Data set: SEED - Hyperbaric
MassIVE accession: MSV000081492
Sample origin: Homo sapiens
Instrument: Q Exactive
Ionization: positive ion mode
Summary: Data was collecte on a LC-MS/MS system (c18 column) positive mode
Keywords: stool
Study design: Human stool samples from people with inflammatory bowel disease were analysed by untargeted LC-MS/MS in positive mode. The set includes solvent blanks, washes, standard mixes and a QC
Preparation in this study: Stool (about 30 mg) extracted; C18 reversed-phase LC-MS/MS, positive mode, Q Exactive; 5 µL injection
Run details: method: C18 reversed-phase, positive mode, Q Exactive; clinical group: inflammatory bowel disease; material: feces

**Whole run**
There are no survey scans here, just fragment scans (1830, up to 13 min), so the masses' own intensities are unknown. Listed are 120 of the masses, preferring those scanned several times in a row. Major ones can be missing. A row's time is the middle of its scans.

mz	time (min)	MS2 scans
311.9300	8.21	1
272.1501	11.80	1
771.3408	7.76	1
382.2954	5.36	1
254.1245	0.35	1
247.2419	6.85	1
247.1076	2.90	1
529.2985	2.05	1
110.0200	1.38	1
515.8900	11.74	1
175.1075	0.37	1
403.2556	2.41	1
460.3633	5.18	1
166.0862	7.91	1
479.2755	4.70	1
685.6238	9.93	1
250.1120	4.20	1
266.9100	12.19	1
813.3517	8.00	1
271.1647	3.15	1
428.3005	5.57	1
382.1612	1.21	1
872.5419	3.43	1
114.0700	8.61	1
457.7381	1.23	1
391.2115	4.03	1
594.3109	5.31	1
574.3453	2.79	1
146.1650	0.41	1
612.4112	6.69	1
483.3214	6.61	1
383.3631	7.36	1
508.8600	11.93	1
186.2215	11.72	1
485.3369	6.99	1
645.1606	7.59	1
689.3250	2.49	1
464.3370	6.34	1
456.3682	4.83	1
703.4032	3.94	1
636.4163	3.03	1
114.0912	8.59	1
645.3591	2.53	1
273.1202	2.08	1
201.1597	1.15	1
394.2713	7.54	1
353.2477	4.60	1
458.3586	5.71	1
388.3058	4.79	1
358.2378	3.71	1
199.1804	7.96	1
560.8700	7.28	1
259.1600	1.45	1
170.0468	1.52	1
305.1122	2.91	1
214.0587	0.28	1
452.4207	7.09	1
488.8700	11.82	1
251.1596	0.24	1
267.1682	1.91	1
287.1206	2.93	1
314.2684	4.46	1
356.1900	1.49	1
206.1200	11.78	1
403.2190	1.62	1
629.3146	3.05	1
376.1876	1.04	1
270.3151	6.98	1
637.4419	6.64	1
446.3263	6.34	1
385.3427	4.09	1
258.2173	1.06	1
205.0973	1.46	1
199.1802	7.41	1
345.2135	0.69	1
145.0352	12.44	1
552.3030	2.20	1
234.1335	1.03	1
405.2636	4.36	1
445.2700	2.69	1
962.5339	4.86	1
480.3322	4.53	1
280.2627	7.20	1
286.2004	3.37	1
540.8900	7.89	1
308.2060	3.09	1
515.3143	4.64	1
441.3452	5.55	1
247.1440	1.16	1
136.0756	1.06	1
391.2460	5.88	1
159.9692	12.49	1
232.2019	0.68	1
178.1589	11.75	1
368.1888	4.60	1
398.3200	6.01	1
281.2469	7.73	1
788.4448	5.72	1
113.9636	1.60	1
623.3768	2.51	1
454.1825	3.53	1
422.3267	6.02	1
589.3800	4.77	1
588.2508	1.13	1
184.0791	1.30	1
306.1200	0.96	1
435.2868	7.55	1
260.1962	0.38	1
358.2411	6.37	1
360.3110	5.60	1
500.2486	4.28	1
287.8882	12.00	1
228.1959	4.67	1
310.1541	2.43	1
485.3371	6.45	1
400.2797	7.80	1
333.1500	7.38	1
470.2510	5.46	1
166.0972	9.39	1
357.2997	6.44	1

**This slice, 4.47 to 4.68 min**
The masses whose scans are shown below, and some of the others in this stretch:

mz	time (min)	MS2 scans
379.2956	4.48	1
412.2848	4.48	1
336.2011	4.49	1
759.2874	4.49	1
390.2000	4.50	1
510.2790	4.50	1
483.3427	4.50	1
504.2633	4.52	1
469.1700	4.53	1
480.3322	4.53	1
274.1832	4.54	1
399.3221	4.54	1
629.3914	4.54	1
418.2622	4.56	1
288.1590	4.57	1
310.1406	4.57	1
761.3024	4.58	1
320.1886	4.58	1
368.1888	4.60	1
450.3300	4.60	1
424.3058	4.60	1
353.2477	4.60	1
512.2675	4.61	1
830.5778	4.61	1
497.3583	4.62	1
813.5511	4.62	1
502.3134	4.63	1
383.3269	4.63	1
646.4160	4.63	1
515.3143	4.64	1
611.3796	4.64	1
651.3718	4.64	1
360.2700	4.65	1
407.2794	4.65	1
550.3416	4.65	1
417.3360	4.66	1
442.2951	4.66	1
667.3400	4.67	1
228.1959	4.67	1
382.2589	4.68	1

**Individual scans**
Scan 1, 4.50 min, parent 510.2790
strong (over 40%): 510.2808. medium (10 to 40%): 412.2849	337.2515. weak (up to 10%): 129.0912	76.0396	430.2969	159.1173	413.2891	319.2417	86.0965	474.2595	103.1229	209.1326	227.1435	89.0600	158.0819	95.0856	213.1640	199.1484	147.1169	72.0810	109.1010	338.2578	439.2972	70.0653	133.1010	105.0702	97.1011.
Ranked ion formulas (unconfirmed): C29H40N3O3S+, score 0.10. Neutral losses: 2 H2O to 474.2595. Fragments with one fitting formula: 159.1173 C12H15+, 158.0819 C7H12NO3+, 147.1169 C11H15+, 133.1010 C10H13+, 129.0912 C7H13O2+, 109.1010 C8H13+, 105.0702 C8H9+, 103.1229 C5H15N2+, 97.1011 C7H13+, 95.0856 C7H11+, 89.0600 C4H9O2+, 86.0965 C5H12N+, 76.0396 C2H6NO2+, 72.0810 C4H10N+, 70.0653 C4H8N+. Possible markers: 86.0965 (leucine or isoleucine immonium).

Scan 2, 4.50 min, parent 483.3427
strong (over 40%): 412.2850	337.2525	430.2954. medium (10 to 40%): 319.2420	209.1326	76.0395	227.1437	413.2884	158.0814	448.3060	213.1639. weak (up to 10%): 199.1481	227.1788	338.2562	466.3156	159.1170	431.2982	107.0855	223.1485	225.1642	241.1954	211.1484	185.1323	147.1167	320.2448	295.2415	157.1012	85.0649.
[M+NH4]+, C26H43NO6, CC(CCC(O)=NCC(=O)O)C1CCC2C3C(O)CC4CC(O)CCC4(C)C3CC(O)C12C, glycocholic acid [level 2].
Annotated peaks: 430.2954 = C26H40NO4+ | 412.2850 = C26H38NO3+ | 337.2525 = C24H33O+ | 319.2420 = C24H31+ | 241.1954 = C18H25+ | 227.1788 = C17H23+ | 227.1437 = C16H19O+ | 225.1642 = C17H21+ | 223.1485 = C17H19+ | 213.1639 = C16H21+ | 211.1484 = C16H19+ | 209.1326 = C16H17+ | 199.1481 = C15H19+ | 185.1323 = C14H17+ | 159.1170 = C12H15+ | 158.0814 = C7H12NO3+ (*C(C)CCC(O)=NCC(=O)O) | 157.1012 = C12H13+ | 147.1167 = C11H15+ | 107.0855 = C8H11+ | 85.0649 = C5H9O+ | 76.0395 = C2H6NO2+

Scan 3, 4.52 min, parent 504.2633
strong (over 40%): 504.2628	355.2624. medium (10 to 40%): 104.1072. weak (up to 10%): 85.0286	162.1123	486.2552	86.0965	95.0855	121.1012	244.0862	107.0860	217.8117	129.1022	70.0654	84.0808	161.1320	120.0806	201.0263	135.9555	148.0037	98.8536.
Fragments with one fitting formula: 162.1123 C7H16NO3+, 161.1320 C12H17+, 129.1022 C6H13N2O+, 121.1012 C9H13+, 120.0806 C8H10N+, 107.0860 C8H11+, 104.1072 C5H14NO+, 95.0855 C7H11+, 86.0965 C5H12N+, 85.0286 C4H5O2+, 84.0808 C5H10N+, 70.0654 C4H8N+. Possible markers: 104.1072 (choline).

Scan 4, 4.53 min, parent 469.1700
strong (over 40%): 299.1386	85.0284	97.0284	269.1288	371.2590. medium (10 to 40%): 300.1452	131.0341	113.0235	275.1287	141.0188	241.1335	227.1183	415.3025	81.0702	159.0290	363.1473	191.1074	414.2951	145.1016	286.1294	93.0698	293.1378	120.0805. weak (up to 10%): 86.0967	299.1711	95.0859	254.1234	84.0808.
Neutral losses: C6H8O6 to 293.1378. Fragments with one fitting formula: 159.0290 C6H7O5+, 145.1016 C11H13+, 141.0188 C6H5O4+, 131.0341 C5H7O4+, 120.0805 C8H10N+, 113.0235 C5H5O3+, 97.0284 C5H5O2+, 95.0859 C7H11+, 93.0698 C7H9+, 86.0967 C5H12N+, 85.0284 C4H5O2+, 84.0808 C5H10N+, 81.0702 C6H9+.

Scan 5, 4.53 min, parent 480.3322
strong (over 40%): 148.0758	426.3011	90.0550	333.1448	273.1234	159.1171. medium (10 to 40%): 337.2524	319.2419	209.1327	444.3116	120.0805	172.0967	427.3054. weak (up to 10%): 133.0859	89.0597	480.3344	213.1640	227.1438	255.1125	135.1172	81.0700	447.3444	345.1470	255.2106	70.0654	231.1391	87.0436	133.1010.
Tentatively Ala-CA, CC(NC(=O)CCC(C)C1CCC2C3C(O)CC4CC(O)CCC4(C)C3CC(O)C12C)C(=O)O or a related isomer (C27H45NO6, [M+H]+). Class: Steroids and steroid derivatives.
Annotated peaks: 480.3344 = precursor | 444.3116 = C27H42NO4+ | 426.3011 = C27H40NO3+ | 337.2524 = C24H33O+ | 319.2419 = C24H31+ | 255.2106 = C19H27+ | 227.1438 = C16H19O+ | 213.1640 = C16H21+ | 209.1327 = C16H17+ | 172.0967 = C8H14NO3+ | 159.1171 = C12H15+ | 148.0758 = C9H10NO+ | 135.1172 = C10H15+ | 133.1010 = C10H13+ | 120.0805 = C8H10N+ | 90.0550 = C3H8NO2+ | 87.0436 = C4H7O2+ | 81.0700 = C6H9+ | 70.0654 = C4H8N+

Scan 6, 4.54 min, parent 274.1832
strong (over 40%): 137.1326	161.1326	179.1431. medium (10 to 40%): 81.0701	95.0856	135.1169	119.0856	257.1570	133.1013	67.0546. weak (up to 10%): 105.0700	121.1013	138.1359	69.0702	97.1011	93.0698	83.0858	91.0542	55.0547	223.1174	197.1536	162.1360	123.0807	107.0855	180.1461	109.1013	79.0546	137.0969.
Ion formula probably C14H28NO2S+.
Annotated peaks: 257.1570 = C14H25O2S+ | 179.1431 = C12H19O+ | 161.1326 = C12H17+ | 137.1326 = C10H17+ | 135.1169 = C10H15+ | 133.1013 = C10H13+ | 121.1013 = C9H13+ | 119.0856 = C9H11+ | 105.0700 = C8H9+ | 97.1011 = C7H13+ | 95.0856 = C7H11+ | 93.0698 = C7H9+ | 91.0542 = C7H7+ | 83.0858 = C6H11+ | 81.0701 = C6H9+ | 69.0702 = C5H9+ | 67.0546 = C5H7+ | 55.0547 = C4H7+

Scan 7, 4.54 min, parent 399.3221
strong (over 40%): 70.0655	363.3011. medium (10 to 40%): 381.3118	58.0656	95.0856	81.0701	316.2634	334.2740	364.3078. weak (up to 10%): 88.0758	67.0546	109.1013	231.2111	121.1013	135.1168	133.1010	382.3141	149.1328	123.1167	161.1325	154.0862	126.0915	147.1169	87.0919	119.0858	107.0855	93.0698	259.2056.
The ion is C22H43N2O4+.
Annotated peaks: 381.3118 = C22H41N2O3+ | 364.3078 = C22H40N2O2+• | 363.3011 = C22H39N2O2+ | 334.2740 = C21H36NO2+ | 316.2634 = C21H34NO+ | 161.1325 = C12H17+ | 154.0862 = C8H12NO2+ | 149.1328 = C11H17+ | 147.1169 = C11H15+ | 135.1168 = C10H15+ | 133.1010 = C10H13+ | 126.0915 = C7H12NO+ | 123.1167 = C9H15+ | 121.1013 = C9H13+ | 119.0858 = C9H11+ | 109.1013 = C8H13+ | 107.0855 = C8H11+ | 95.0856 = C7H11+ | 93.0698 = C7H9+ | 88.0758 = C4H10NO+ | 87.0919 = C4H11N2+ | 81.0701 = C6H9+ | 70.0655 = C4H8N+ | 67.0546 = C5H7+ | 58.0656 = C3H8N+

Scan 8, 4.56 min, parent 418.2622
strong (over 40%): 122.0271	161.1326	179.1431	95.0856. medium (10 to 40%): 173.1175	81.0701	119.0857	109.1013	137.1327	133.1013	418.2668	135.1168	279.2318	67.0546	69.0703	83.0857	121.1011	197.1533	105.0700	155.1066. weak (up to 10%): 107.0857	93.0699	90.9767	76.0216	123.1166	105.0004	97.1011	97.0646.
Ion C21H40NO5S+, likely [M+H]+ of C21H39NO5S; structure open.
Annotated peaks: 418.2668 = precursor | 279.2318 = C18H31O2+ | 197.1533 = C12H21O2+ | 179.1431 = C12H19O+ | 173.1175 = C9H17O3+ | 161.1326 = C12H17+ | 155.1066 = C9H15O2+ | 137.1327 = C10H17+ | 135.1168 = C10H15+ | 133.1013 = C10H13+ | 123.1166 = C9H15+ | 122.0271 = C3H8NO2S+ | 121.1011 = C9H13+ | 119.0857 = C9H11+ | 109.1013 = C8H13+ | 107.0857 = C8H11+ | 105.0700 = C8H9+ | 105.0004 = C3H5O2S+ | 97.1011 = C7H13+ | 97.0646 = C6H9O+ | 95.0856 = C7H11+ | 93.0699 = C7H9+ | 83.0857 = C6H11+ | 81.0701 = C6H9+ | 76.0216 = C2H6NS+ | 69.0703 = C5H9+ | 67.0546 = C5H7+

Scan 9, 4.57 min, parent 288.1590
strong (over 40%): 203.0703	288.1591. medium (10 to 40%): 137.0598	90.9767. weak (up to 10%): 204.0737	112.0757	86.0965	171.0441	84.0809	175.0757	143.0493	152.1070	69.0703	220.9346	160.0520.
The ion is C17H22NO3+. Class: Phenols.
Annotated peaks: 288.1591 = precursor | 203.0703 = C12H11O3+ | 137.0598 = C8H9O2+ | 112.0757 = C6H10NO+

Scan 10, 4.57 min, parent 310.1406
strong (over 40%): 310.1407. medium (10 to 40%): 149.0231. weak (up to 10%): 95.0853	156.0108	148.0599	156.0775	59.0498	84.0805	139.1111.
Tentatively Feruperin, COc1cc(C=CC=CC(=O)N2CCCCC2)ccc1O (C17H21NO3, [M+Na]+). Class: Phenols. Another ion of the same compound would help confirm this.
Annotated peaks: 310.1407 = precursor | 156.0775 = C9H11NNa+ | 149.0231 = C8H5O3+ | 139.1111 = C9H15O+ | 95.0853 = C7H11+ | 84.0805 = C5H10N+ | 59.0498 = C3H7O+

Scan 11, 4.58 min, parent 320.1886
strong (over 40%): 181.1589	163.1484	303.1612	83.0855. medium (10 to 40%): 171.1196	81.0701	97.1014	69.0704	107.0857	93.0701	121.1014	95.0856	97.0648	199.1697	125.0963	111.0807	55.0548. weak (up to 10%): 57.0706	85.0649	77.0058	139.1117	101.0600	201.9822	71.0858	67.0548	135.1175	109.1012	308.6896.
The ion is C15H30NO4S+.
Annotated peaks: 199.1697 = C12H23O2+ | 181.1589 = C12H21O+ | 171.1196 = C10H19S+ | 163.1484 = C12H19+ | 139.1117 = C9H15O+ | 135.1175 = C10H15+ | 125.0963 = C8H13O+ | 121.1014 = C9H13+ | 111.0807 = C7H11O+ | 109.1012 = C8H13+ | 107.0857 = C8H11+ | 101.0600 = C5H9O2+ | 97.1014 = C7H13+ | 97.0648 = C6H9O+ | 95.0856 = C7H11+ | 93.0701 = C7H9+ | 85.0649 = C5H9O+ | 83.0855 = C6H11+ | 81.0701 = C6H9+ | 77.0058 = C2H5OS+ | 71.0858 = C5H11+ | 69.0704 = C5H9+ | 67.0548 = C5H7+ | 57.0706 = C4H9+ | 55.0548 = C4H7+

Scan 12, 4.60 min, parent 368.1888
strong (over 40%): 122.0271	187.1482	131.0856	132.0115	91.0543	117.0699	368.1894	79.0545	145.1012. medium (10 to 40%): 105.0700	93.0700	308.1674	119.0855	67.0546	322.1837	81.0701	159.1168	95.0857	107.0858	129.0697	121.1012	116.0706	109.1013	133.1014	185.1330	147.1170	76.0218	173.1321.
Ion C19H30NO4S+, likely [M+H]+ of C19H29NO4S; structure open.
Annotated peaks: 368.1894 = precursor | 322.1837 = C18H28NO2S+ | 308.1674 = C17H26NO2S+ | 187.1482 = C14H19+ | 185.1330 = C14H17+ | 173.1321 = C13H17+ | 159.1168 = C12H15+ | 147.1170 = C11H15+ | 145.1012 = C11H13+ | 133.1014 = C10H13+ | 132.0115 = C4H6NO2S+ | 131.0856 = C10H11+ | 129.0697 = C10H9+ | 122.0271 = C3H8NO2S+ | 121.1012 = C9H13+ | 119.0855 = C9H11+ | 117.0699 = C9H9+ | 116.0706 = C5H10NO2+ | 109.1013 = C8H13+ | 107.0858 = C8H11+ | 105.0700 = C8H9+ | 95.0857 = C7H11+ | 93.0700 = C7H9+ | 91.0543 = C7H7+ | 81.0701 = C6H9+ | 79.0545 = C6H7+ | 76.0218 = C2H6NS+ | 67.0546 = C5H7+

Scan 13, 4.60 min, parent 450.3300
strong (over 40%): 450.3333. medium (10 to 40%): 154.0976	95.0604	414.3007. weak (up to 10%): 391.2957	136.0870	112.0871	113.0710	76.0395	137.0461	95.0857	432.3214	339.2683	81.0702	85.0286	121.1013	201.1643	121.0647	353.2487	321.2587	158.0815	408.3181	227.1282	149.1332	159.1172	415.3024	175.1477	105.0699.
Ion formula probably C25H44N3O4+.
Annotated peaks: 450.3333 = precursor | 432.3214 = C25H42N3O3+ | 391.2957 = C23H39N2O3+ | 353.2487 = C24H33O2+ | 339.2683 = C24H35O+ | 321.2587 = C24H33+ | 227.1282 = C12H19O4+ | 201.1643 = C15H21+ | 175.1477 = C13H19+ | 159.1172 = C12H15+ | 158.0815 = C7H12NO3+ | 154.0976 = C7H12N3O+ | 149.1332 = C11H17+ | 136.0870 = C7H10N3+ | 121.1013 = C9H13+ | 121.0647 = C8H9O+ | 113.0710 = C5H9N2O+ | 112.0871 = C5H10N3+ | 105.0699 = C8H9+ | 95.0857 = C7H11+ | 95.0604 = C5H7N2+ | 85.0286 = C4H5O2+ | 81.0702 = C6H9+ | 76.0395 = C2H6NO2+

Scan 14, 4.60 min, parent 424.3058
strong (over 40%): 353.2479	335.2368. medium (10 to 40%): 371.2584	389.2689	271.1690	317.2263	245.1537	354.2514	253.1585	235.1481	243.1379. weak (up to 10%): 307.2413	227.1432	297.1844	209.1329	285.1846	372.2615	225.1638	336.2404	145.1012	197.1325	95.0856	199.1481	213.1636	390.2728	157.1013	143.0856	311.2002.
Tentatively 7-Ketodeoxycholic acid, CC(CCC(=O)O)C1CCC2C3C(=O)CC4CC(O)CCC4(C)C3CC(O)C12C (C24H38O5, [M+NH4]+).
Ranked candidates for C24H38O5 [M+NH4]+: 0.67 7-Ketodeoxycholic acid, CC(CCC(=O)O)C1CCC2C3C(=O)CC4CC(O)CCC4(C)C3CC(O)C12C | 0.33 not listed
Annotated peaks: 389.2689 = C24H37O4+ | 371.2584 = C24H35O3+ | 353.2479 = C24H33O2+ | 335.2368 = C24H31O+ | 307.2413 = C23H31+ | 227.1432 = C16H19O+ | 225.1638 = C17H21+ | 209.1329 = C16H17+ | 199.1481 = C15H19+ | 197.1325 = C15H17+ | 145.1012 = C11H13+ | 95.0856 = C7H11+

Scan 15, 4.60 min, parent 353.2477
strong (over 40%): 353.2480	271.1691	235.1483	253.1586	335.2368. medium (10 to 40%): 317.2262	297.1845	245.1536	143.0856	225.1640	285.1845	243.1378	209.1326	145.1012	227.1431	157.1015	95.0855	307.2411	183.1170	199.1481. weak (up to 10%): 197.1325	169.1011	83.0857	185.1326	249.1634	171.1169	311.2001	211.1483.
The ion is C24H33O2+. Possibly formed in the source.
Annotated peaks: 353.2480 = precursor | 335.2368 = C24H31O+ | 317.2262 = C24H29+ | 311.2001 = C21H27O2+ | 307.2411 = C23H31+ | 297.1845 = C20H25O2+ | 285.1845 = C19H25O2+ | 271.1691 = C18H23O2+ | 253.1586 = C18H21O+ | 249.1634 = C19H21+ | 245.1536 = C16H21O2+ | 243.1378 = C16H19O2+ | 235.1483 = C18H19+ | 227.1431 = C16H19O+ | 225.1640 = C17H21+ | 211.1483 = C16H19+ | 209.1326 = C16H17+ | 199.1481 = C15H19+ | 197.1325 = C15H17+ | 185.1326 = C14H17+ | 183.1170 = C14H15+ | 171.1169 = C13H15+ | 169.1011 = C13H13+ | 157.1015 = C12H13+ | 145.1012 = C11H13+ | 143.0856 = C11H11+ | 95.0855 = C7H11+ | 83.0857 = C6H11+

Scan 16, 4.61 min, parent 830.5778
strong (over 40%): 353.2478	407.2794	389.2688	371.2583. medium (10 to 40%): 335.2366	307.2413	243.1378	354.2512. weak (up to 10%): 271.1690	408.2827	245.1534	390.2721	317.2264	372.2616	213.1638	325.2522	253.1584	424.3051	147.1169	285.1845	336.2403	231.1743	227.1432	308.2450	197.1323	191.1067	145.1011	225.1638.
Appears at about the same time as scan 14, and together they fit one molecule, C24H38O5, as [M+NH4]+ there and [2M+NH4]+ here. Tentatively 7-Ketodeoxycholic acid, CC(CCC(=O)O)C1CCC2C3C(=O)CC4CC(O)CCC4(C)C3CC(O)C12C (C24H38O5, [2M+NH4]+). Another ion of the same compound would help confirm this.
Annotated peaks: 424.3051 = C24H42NO5+ | 407.2794 = C24H39O5+ | 389.2688 = C24H37O4+ | 371.2583 = C24H35O3+ | 353.2478 = C24H33O2+ | 335.2366 = C24H31O+ | 325.2522 = C23H33O+ | 317.2264 = C24H29+ | 307.2413 = C23H31+ | 271.1690 = C18H23O2+ | 253.1584 = C18H21O+ | 245.1534 = C16H21O2+ | 243.1378 = C16H19O2+ | 213.1638 = C16H21+

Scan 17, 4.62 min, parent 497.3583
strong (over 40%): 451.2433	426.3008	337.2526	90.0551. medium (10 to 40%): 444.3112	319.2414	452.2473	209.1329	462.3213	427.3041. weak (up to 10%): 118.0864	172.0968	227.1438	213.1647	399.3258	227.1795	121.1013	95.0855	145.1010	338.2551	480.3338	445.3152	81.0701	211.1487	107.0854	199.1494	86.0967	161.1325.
The ion is C27H49N2O6+. Class: Steroids and steroid derivatives.
Annotated peaks: 480.3338 = C27H46NO6+ | 462.3213 = C27H44NO5+ | 444.3112 = C27H42NO4+ | 426.3008 = C27H40NO3+ | 337.2526 = C24H33O+ | 319.2414 = C24H31+ | 227.1795 = C17H23+ | 227.1438 = C16H19O+ | 213.1647 = C16H21+ | 211.1487 = C16H19+ | 209.1329 = C16H17+ | 172.0968 = C8H14NO3+ | 145.1010 = C11H13+ | 121.1013 = C9H13+ | 118.0864 = C5H12NO2+ | 107.0854 = C8H11+ | 95.0855 = C7H11+ | 90.0551 = C3H8NO2+ | 81.0701 = C6H9+

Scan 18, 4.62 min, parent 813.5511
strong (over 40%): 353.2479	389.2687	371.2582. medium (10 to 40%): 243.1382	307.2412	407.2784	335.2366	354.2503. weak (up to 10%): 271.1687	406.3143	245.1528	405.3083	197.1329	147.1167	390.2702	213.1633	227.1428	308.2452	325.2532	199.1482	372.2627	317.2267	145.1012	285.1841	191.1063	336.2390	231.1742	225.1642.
Appears at about the same time as scan 14, and the two masses fit one molecule, C24H38O5, as [M+NH4]+ there and [2M+H]+ here. That would make the ion C48H77O10+.
Annotated peaks: 407.2784 = C24H39O5+ | 389.2687 = C24H37O4+ | 371.2582 = C24H35O3+ | 353.2479 = C24H33O2+ | 335.2366 = C24H31O+ | 325.2532 = C23H33O+ | 307.2412 = C23H31+ | 271.1687 = C18H23O2+ | 245.1528 = C16H21O2+ | 243.1382 = C16H19O2+ | 227.1428 = C16H19O+ | 213.1633 = C16H21+ | 199.1482 = C15H19+ | 197.1329 = C15H17+ | 147.1167 = C11H15+

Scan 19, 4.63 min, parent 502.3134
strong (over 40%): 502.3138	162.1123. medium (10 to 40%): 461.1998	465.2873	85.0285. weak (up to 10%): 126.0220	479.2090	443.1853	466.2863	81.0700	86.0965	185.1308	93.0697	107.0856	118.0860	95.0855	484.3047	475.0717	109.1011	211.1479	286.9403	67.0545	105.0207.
Ion formula probably C27H45NNaO6+.
Annotated peaks: 502.3138 = precursor | 484.3047 = C27H43NNaO5+ | 211.1479 = C16H19+ | 162.1123 = C7H16NO3+ | 118.0860 = C5H12NO2+ | 109.1011 = C8H13+ | 107.0856 = C8H11+ | 95.0855 = C7H11+ | 93.0697 = C7H9+ | 86.0965 = C5H12N+ | 85.0285 = C4H5O2+ | 81.0700 = C6H9+ | 67.0545 = C5H7+

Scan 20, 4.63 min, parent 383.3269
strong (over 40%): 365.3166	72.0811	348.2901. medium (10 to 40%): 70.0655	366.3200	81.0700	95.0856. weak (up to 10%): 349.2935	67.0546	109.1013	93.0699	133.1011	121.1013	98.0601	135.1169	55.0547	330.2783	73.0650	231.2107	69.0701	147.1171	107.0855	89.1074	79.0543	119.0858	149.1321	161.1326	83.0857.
Ion C22H43N2O3+, likely [M+H]+ of C22H42N2O3; structure open.
Annotated peaks: 365.3166 = C22H41N2O2+ | 348.2901 = C22H38NO2+ | 133.1011 = C10H13+ | 121.1013 = C9H13+ | 109.1013 = C8H13+ | 95.0856 = C7H11+ | 93.0699 = C7H9+ | 81.0700 = C6H9+ | 72.0811 = C4H10N+ | 70.0655 = C4H8N+ | 67.0546 = C5H7+

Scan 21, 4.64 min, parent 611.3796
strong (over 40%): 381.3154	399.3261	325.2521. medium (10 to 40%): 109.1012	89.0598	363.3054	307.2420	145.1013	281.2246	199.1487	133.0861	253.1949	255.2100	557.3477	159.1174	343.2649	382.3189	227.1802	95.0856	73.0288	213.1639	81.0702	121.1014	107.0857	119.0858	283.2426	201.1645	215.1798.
The ion is C33H55O10+.
Annotated peaks: 557.3477 = C33H49O7+ | 399.3261 = C27H43O2+ | 381.3154 = C27H41O+ | 325.2521 = C23H33O+ | 307.2420 = C23H31+ | 283.2426 = C21H31+ | 255.2100 = C19H27+ | 253.1949 = C19H25+ | 227.1802 = C17H23+ | 215.1798 = C16H23+ | 213.1639 = C16H21+ | 201.1645 = C15H21+ | 199.1487 = C15H19+ | 159.1174 = C12H15+ | 145.1013 = C11H13+ | 133.0861 = C6H13O3+ | 121.1014 = C9H13+ | 119.0858 = C9H11+ | 109.1012 = C8H13+ | 107.0857 = C8H11+ | 95.0856 = C7H11+ | 89.0598 = C4H9O2+ | 81.0702 = C6H9+ | 73.0288 = C3H5O2+

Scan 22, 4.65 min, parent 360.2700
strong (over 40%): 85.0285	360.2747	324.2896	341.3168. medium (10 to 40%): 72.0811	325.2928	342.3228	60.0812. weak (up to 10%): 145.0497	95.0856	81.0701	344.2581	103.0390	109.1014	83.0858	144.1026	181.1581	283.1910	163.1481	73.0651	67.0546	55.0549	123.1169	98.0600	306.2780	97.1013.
Fragments with one fitting formula: 145.0497 C6H9O4+, 95.0856 C7H11+, 85.0285 C4H5O2+, 81.0701 C6H9+, 72.0811 C4H10N+, 60.0812 C3H10N+. Possible markers: 85.0285 (the acylcarnitine marker).

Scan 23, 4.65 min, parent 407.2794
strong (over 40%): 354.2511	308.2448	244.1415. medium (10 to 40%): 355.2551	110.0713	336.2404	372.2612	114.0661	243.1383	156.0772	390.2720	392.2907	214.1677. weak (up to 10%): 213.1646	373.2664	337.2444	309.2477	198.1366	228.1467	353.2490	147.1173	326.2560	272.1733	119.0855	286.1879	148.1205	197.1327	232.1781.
Elutes with scan 14, and the two masses fit one molecule, C24H38O5, as [M+NH4]+ there and [M+H]+ here. The ion is then C24H39O5+.

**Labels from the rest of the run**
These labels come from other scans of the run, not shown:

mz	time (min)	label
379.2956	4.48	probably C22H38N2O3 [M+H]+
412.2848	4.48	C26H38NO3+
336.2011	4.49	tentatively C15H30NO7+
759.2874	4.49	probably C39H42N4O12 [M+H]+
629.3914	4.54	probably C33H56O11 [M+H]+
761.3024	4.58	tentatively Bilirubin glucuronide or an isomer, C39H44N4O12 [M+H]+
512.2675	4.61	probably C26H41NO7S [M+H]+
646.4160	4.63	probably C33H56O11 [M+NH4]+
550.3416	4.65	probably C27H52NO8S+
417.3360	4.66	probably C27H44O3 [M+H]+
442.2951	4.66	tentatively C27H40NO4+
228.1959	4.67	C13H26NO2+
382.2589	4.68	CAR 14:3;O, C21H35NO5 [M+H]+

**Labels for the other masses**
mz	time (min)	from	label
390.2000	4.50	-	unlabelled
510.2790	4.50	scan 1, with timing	probably [M+2Na-H]+ of the molecule that gives 483.3427 (putatively glycocholic acid)
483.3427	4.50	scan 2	putatively glycocholic acid, C26H43NO6 [M+NH4]+
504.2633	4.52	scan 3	unlabelled
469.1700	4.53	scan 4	unlabelled
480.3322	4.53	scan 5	tentatively Ala-CA or an isomer, C27H45NO6 [M+H]+
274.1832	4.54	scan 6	tentatively C14H28NO2S+
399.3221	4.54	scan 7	C22H43N2O4+
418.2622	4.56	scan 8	probably C21H39NO5S [M+H]+
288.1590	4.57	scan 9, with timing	probably [M+H]+ of the molecule that gives 310.1406 (tentatively Feruperin)
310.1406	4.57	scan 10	tentatively Feruperin, C17H21NO3 [M+Na]+
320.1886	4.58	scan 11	C15H30NO4S+
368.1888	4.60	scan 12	probably C19H29NO4S [M+H]+
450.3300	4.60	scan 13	tentatively C25H44N3O4+
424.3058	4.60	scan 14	tentatively 7-Ketodeoxycholic acid, C24H38O5 [M+NH4]+
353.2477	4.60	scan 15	C24H33O2+
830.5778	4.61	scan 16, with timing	probably [2M+NH4]+ of the molecule that gives 424.3058 (tentatively 7-Ketodeoxycholic acid)
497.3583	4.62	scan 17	C27H49N2O6+
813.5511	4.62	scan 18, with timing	probably [2M+H]+ of the molecule that gives 424.3058 (tentatively 7-Ketodeoxycholic acid)
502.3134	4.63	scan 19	tentatively C27H45NNaO6+
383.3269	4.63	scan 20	probably C22H42N2O3 [M+H]+
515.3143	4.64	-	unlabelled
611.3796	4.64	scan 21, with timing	probably [M+H-H2O]+ of the molecule that gives 646.4160 (C33H56O11)
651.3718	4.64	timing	probably [M+Na]+ of the molecule that gives 646.4160 (C33H56O11)
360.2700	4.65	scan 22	unlabelled
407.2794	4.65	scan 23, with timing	probably [M+H]+ of the molecule that gives 424.3058 (tentatively 7-Ketodeoxycholic acid)
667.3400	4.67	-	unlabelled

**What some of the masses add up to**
- At 4.50 min, 2 masses probably come from one molecule, putatively glycocholic acid (C26H43NO6): 483.3427 [M+NH4]+ and 510.2790 [M+2Na-H]+.
- At 4.57 min, 2 masses probably come from one molecule, tentatively Feruperin (C17H21NO3): 310.1406 [M+Na]+ and 288.1590 [M+H]+.
- At 4.60 min, 4 masses probably come from one molecule, tentatively 7-Ketodeoxycholic acid (C24H38O5): 424.3058 [M+NH4]+, 407.2794 [M+H]+, 813.5511 [2M+H]+ and 830.5778 [2M+NH4]+.
- At 4.63 min, 3 masses probably come from one molecule, C33H56O11: 646.4160 [M+NH4]+, 651.3718 [M+Na]+ and 611.3796 [M+H-H2O]+.